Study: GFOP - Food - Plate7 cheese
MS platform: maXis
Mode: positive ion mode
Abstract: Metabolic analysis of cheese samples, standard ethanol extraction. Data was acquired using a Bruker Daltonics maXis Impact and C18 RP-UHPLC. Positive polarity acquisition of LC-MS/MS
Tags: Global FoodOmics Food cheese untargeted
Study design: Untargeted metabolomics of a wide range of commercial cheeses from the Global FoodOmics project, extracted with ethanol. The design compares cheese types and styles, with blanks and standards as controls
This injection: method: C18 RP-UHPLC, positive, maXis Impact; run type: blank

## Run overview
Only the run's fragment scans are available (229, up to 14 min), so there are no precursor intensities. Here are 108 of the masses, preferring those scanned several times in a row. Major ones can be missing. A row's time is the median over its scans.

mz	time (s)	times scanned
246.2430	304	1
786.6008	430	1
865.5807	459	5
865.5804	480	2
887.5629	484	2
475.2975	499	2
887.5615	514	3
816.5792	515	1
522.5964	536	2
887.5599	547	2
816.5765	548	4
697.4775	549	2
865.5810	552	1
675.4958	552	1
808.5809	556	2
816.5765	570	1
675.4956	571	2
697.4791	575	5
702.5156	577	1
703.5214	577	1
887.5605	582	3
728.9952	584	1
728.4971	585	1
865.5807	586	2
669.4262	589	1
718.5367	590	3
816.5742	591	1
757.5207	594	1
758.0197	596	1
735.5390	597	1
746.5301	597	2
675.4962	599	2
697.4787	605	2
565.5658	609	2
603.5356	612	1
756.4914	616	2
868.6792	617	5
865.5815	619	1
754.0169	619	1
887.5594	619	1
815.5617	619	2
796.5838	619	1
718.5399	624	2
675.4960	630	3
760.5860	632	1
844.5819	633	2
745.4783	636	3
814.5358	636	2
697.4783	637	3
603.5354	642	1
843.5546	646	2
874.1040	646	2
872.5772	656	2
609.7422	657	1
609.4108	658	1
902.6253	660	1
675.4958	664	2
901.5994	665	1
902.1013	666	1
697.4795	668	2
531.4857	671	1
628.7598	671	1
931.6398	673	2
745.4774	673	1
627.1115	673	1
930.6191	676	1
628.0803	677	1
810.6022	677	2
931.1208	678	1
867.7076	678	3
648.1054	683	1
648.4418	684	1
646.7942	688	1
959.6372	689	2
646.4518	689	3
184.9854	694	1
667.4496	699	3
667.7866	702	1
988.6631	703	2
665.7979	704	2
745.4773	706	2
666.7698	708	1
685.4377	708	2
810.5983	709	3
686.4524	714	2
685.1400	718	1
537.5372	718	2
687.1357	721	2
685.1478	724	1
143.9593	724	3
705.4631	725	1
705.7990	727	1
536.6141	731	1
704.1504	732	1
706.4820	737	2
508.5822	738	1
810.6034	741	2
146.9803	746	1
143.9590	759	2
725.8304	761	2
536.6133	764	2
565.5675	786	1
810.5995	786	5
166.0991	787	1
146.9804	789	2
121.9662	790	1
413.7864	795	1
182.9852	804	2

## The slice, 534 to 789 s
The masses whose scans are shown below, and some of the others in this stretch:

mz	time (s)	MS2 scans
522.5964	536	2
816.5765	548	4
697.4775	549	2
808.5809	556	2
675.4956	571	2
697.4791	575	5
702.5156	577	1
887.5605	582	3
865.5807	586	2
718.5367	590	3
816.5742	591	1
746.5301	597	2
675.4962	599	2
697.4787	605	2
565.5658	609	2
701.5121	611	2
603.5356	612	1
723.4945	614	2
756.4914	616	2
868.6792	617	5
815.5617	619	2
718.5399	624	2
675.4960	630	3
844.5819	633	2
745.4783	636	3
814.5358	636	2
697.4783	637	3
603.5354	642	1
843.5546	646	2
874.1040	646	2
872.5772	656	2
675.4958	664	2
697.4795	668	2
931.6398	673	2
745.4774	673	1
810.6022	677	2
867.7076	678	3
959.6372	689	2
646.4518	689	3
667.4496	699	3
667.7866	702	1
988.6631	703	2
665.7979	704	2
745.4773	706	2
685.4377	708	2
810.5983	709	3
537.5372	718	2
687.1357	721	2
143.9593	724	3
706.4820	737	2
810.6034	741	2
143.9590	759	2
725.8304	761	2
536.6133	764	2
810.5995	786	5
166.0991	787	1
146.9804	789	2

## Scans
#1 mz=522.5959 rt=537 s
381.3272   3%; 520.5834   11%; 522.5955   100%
Best ion formula, uncertain: C36H76N+.

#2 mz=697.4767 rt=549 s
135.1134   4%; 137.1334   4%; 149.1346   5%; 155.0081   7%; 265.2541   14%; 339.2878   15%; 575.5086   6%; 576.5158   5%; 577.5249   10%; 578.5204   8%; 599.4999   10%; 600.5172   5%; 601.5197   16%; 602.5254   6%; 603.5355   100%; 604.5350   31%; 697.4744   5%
Composition C37H71NaO8P+; not identified further. This ion alone may not settle the call. Much of the strong signal is not assigned to this ion.

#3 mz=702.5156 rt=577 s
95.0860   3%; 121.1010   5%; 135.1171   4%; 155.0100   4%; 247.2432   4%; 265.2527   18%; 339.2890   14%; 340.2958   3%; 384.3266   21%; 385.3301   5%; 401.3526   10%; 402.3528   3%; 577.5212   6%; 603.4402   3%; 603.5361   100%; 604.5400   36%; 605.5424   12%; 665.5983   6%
Probably PA 36:2, C39H73O8P, as [M+H]+. The selected precursor is its M+1 isotope peak.

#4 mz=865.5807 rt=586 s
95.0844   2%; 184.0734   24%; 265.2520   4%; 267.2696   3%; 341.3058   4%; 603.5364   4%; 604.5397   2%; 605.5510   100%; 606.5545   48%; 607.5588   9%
Likely formula C45H85O13P ([M+H]+, ion C45H86O13P+). Likely class: Glycerophospholipids.

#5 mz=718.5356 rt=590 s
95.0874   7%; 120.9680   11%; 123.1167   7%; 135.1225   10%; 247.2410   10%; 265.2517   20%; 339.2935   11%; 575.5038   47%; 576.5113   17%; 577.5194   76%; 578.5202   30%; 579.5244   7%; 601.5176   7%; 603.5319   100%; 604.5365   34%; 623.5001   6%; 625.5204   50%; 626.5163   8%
PE 34:1, C39H76NO8P, [M+H]+; phosphatidylethanolamine by its class-specific fragments. Sum composition; the individual chains are not resolved.

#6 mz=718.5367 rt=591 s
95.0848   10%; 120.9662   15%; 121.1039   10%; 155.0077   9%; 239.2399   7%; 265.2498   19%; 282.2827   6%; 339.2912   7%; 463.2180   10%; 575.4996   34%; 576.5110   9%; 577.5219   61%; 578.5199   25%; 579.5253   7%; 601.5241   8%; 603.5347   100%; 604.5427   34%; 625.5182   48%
Fragments are those of a phosphatidylethanolamine. Mass fits PE 34:1, C39H76NO8P, as [M+H]+.

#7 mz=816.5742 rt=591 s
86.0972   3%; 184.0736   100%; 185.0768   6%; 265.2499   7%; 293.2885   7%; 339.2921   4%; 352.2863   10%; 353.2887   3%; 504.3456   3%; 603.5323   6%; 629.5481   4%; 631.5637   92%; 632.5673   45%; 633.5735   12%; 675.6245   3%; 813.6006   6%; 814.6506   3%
[M+H]+ of PS 38:2, C44H82NO10P (rule-based lipid annotation).

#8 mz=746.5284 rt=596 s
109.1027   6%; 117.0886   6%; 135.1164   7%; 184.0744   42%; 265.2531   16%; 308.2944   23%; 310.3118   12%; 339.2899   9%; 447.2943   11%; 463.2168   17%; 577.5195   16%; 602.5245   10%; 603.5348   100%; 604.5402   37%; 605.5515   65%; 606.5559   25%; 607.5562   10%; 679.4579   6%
Ranked ion formulas (unconfirmed): C40H77NO9P+ 0.15.

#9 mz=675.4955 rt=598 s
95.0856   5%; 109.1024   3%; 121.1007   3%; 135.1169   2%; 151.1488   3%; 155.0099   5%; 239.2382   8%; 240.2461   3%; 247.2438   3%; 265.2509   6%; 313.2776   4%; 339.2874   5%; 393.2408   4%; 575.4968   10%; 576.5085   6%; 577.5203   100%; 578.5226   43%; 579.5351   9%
Likely formula C37H71O8P ([M+H]+, ion C37H72O8P+). Likely class: Glycerophospholipids.

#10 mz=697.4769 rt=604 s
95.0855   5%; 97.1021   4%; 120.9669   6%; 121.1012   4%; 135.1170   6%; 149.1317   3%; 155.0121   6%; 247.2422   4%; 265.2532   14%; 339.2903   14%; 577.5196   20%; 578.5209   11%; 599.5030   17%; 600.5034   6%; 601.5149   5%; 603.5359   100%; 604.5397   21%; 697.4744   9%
Best ion formula, uncertain: C37H71NaO8P+. Much of the strong signal is not assigned to this ion.

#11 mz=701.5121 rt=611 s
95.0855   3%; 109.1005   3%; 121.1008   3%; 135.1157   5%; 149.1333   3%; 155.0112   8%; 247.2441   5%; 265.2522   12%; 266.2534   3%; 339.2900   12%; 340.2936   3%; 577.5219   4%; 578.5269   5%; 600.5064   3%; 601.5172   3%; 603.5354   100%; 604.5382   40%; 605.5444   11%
Likely formula C39H73O8P ([M+H]+, ion C39H74O8P+). Likely class: Glycerophospholipids.

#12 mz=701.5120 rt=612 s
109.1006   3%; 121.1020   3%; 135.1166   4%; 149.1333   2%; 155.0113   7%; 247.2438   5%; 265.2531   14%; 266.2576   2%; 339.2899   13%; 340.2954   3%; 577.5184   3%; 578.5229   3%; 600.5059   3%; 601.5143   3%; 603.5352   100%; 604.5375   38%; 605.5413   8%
Fragments: 603.5352 C39H71O4+, 339.2899 C21H39O3+, 265.2531 C18H33O+. Likely formula C39H73O8P ([M+H]+, ion C39H74O8P+). Likely class: Glycerophospholipids.

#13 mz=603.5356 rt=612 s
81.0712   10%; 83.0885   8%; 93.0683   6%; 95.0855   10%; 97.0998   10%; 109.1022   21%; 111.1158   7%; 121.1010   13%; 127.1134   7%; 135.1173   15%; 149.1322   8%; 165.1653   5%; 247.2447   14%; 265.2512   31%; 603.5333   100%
Not annotated.

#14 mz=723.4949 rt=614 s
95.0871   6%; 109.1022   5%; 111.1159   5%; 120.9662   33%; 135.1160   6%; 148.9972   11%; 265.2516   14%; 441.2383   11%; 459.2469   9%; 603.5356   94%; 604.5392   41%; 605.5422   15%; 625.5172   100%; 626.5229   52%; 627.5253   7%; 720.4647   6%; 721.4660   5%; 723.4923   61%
Likely formula C39H73O8P ([M+Na]+, ion C39H73NaO8P+).

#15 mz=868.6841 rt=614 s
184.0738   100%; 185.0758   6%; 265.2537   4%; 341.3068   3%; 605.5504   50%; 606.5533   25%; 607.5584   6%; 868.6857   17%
Probably PC 42:3, C50H94NO8P, as [M+H]+.

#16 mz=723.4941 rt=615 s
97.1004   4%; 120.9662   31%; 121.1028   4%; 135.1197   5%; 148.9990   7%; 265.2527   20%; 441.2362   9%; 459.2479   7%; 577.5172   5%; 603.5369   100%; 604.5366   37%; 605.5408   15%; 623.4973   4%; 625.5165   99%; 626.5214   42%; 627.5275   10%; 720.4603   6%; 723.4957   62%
Peaks explained: 625.5165 C39H70NaO4+, 441.2362 C21H39NaO6P+, 265.2527 C18H33O+, 97.1004 C7H13+. Composition C39H73NaO8P+; not identified further. Likely class: Glycerophospholipids.

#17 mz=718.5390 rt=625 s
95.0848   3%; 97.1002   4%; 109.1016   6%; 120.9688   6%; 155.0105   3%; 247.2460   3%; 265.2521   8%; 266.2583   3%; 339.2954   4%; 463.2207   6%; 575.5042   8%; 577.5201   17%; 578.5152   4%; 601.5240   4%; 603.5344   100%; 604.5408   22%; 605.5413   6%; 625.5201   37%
Composition C39H77NO8P+; not identified further. Likely class: Glycerophospholipids. This scan alone may not settle the call.

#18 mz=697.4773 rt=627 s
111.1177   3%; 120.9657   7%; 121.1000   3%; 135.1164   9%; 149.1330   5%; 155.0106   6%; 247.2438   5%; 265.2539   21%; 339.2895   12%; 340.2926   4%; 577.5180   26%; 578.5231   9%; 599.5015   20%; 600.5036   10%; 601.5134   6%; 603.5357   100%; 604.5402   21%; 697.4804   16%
Best ion formula, uncertain: C37H71NaO8P+. Much of the strong signal is not assigned to this ion.

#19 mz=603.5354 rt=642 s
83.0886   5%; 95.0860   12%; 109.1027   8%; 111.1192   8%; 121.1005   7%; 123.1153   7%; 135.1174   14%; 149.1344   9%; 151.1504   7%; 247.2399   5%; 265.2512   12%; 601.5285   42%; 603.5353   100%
No confident match or formula.

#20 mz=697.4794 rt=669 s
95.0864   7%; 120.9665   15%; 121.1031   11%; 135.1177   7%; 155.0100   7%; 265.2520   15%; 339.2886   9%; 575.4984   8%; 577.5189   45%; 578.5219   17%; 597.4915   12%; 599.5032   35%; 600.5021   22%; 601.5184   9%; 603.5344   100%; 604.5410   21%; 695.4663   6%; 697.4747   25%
Composition C37H71NaO8P+; not identified further. This ion alone may not settle the call. Much of the strong signal is not assigned to this ion.

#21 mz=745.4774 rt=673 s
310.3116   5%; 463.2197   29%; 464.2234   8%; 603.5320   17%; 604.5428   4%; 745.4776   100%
Assigned product ions: 603.5320 C39H71O4+, 463.2197 C23H37NaO6P+. Likely formula C41H71O8P ([M+Na]+, ion C41H71NaO8P+). Likely class: Glycerophospholipids.

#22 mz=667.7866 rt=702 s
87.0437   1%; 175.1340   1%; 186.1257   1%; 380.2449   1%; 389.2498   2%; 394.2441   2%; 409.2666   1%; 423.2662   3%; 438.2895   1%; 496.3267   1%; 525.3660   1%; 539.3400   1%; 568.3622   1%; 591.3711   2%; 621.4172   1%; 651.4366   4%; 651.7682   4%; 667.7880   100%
Not annotated.

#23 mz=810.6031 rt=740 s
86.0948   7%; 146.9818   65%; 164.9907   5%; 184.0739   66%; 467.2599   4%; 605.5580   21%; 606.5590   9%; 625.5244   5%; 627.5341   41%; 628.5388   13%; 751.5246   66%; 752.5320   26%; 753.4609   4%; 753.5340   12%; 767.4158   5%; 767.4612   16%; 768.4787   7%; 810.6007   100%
Composition C44H86NNaO8P+; not identified further. This scan alone may not settle the call.

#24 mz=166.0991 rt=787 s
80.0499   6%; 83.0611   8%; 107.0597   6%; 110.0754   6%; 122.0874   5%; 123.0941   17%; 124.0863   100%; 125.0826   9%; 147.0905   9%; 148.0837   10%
Assigned product ions: 124.0863 C6H10N3+, 83.0611 C4H7N2+. Likely formula C8H11N3O ([M+H]+, ion C8H12N3O+).
Chance of each structure for C8H11N3O [M+H]+: N-(2,4-diaminophenyl)acetamide, CC(=O)Nc1ccc(N)cc1N (0.06); CC(=O)Nc1ccc(C)c(N)n1 (in silico) (0.05); CC(=O)Nc1nc(N)ccc1C (in silico) (0.04); CC(=O)Nc1cc(C)cc(N)n1 (in silico) (0.04); something else (0.81)

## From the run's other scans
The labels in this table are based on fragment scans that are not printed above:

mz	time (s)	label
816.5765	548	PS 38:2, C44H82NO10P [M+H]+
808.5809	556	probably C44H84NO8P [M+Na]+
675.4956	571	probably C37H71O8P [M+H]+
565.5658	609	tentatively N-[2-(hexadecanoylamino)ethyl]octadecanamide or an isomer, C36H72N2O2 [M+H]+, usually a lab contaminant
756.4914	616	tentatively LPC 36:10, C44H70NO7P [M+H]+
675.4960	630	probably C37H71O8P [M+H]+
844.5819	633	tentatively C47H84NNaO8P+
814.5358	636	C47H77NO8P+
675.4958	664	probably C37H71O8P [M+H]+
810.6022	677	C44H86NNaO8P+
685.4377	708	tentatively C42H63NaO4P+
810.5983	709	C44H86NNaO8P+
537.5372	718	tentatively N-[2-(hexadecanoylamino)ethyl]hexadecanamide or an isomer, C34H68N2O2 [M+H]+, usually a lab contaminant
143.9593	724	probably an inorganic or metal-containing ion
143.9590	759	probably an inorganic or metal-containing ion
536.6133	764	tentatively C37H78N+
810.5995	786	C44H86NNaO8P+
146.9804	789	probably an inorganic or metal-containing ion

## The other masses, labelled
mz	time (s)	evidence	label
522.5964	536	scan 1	tentatively C36H76N+
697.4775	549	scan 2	probably C37H71NaO8P+ (the spectrum may be mixed)
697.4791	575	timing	probably [M+Na]+ of the molecule that gives 675.4956 (C37H71O8P)
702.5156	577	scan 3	perhaps an isotope peak of C39H74O8P+
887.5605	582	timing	probably [M+Na]+ of the molecule that gives 865.5807 (C45H85O13P)
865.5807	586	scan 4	probably C45H85O13P [M+H]+
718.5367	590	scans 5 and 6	PE 34:1, C39H76NO8P [M+H]+
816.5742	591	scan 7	PS 38:2, C44H82NO10P [M+H]+
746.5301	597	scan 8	unknown
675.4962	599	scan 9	probably C37H71O8P [M+H]+
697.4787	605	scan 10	tentatively C37H71NaO8P+ (the spectrum may be mixed)
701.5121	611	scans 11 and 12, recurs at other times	probably C39H73O8P [M+H]+ (perhaps background, or a peak's tail)
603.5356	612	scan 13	unknown
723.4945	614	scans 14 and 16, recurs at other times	probably C39H73O8P [M+Na]+ (perhaps background, or a peak's tail)
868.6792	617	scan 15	likely PC 42:3, C50H94NO8P [M+H]+
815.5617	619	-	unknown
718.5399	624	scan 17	probably C39H77NO8P+
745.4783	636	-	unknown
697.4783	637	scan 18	tentatively C37H71NaO8P+ (the spectrum may be mixed)
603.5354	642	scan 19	unknown
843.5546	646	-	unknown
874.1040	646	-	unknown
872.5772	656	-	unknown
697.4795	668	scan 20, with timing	probably [M+Na]+ of the molecule that gives 675.4958 (C37H71O8P)
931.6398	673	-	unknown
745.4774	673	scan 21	probably C41H71O8P [M+Na]+
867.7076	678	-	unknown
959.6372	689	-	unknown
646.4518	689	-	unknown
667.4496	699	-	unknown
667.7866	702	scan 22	unknown
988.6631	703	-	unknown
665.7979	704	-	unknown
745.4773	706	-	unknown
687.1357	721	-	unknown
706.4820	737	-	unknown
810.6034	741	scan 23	probably C44H86NNaO8P+
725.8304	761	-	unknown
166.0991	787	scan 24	probably C8H11N3O [M+H]+

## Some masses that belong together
- At 571 s, 2 masses probably come from one molecule, C37H71O8P: 675.4956 [M+H]+ and 697.4791 [M+Na]+.
- At 586 s, 2 masses probably come from one molecule, C45H85O13P: 865.5807 [M+H]+ and 887.5605 [M+Na]+.
- At 664 s, 2 masses probably come from one molecule, C37H71O8P: 675.4958 [M+H]+ and 697.4795 [M+Na]+.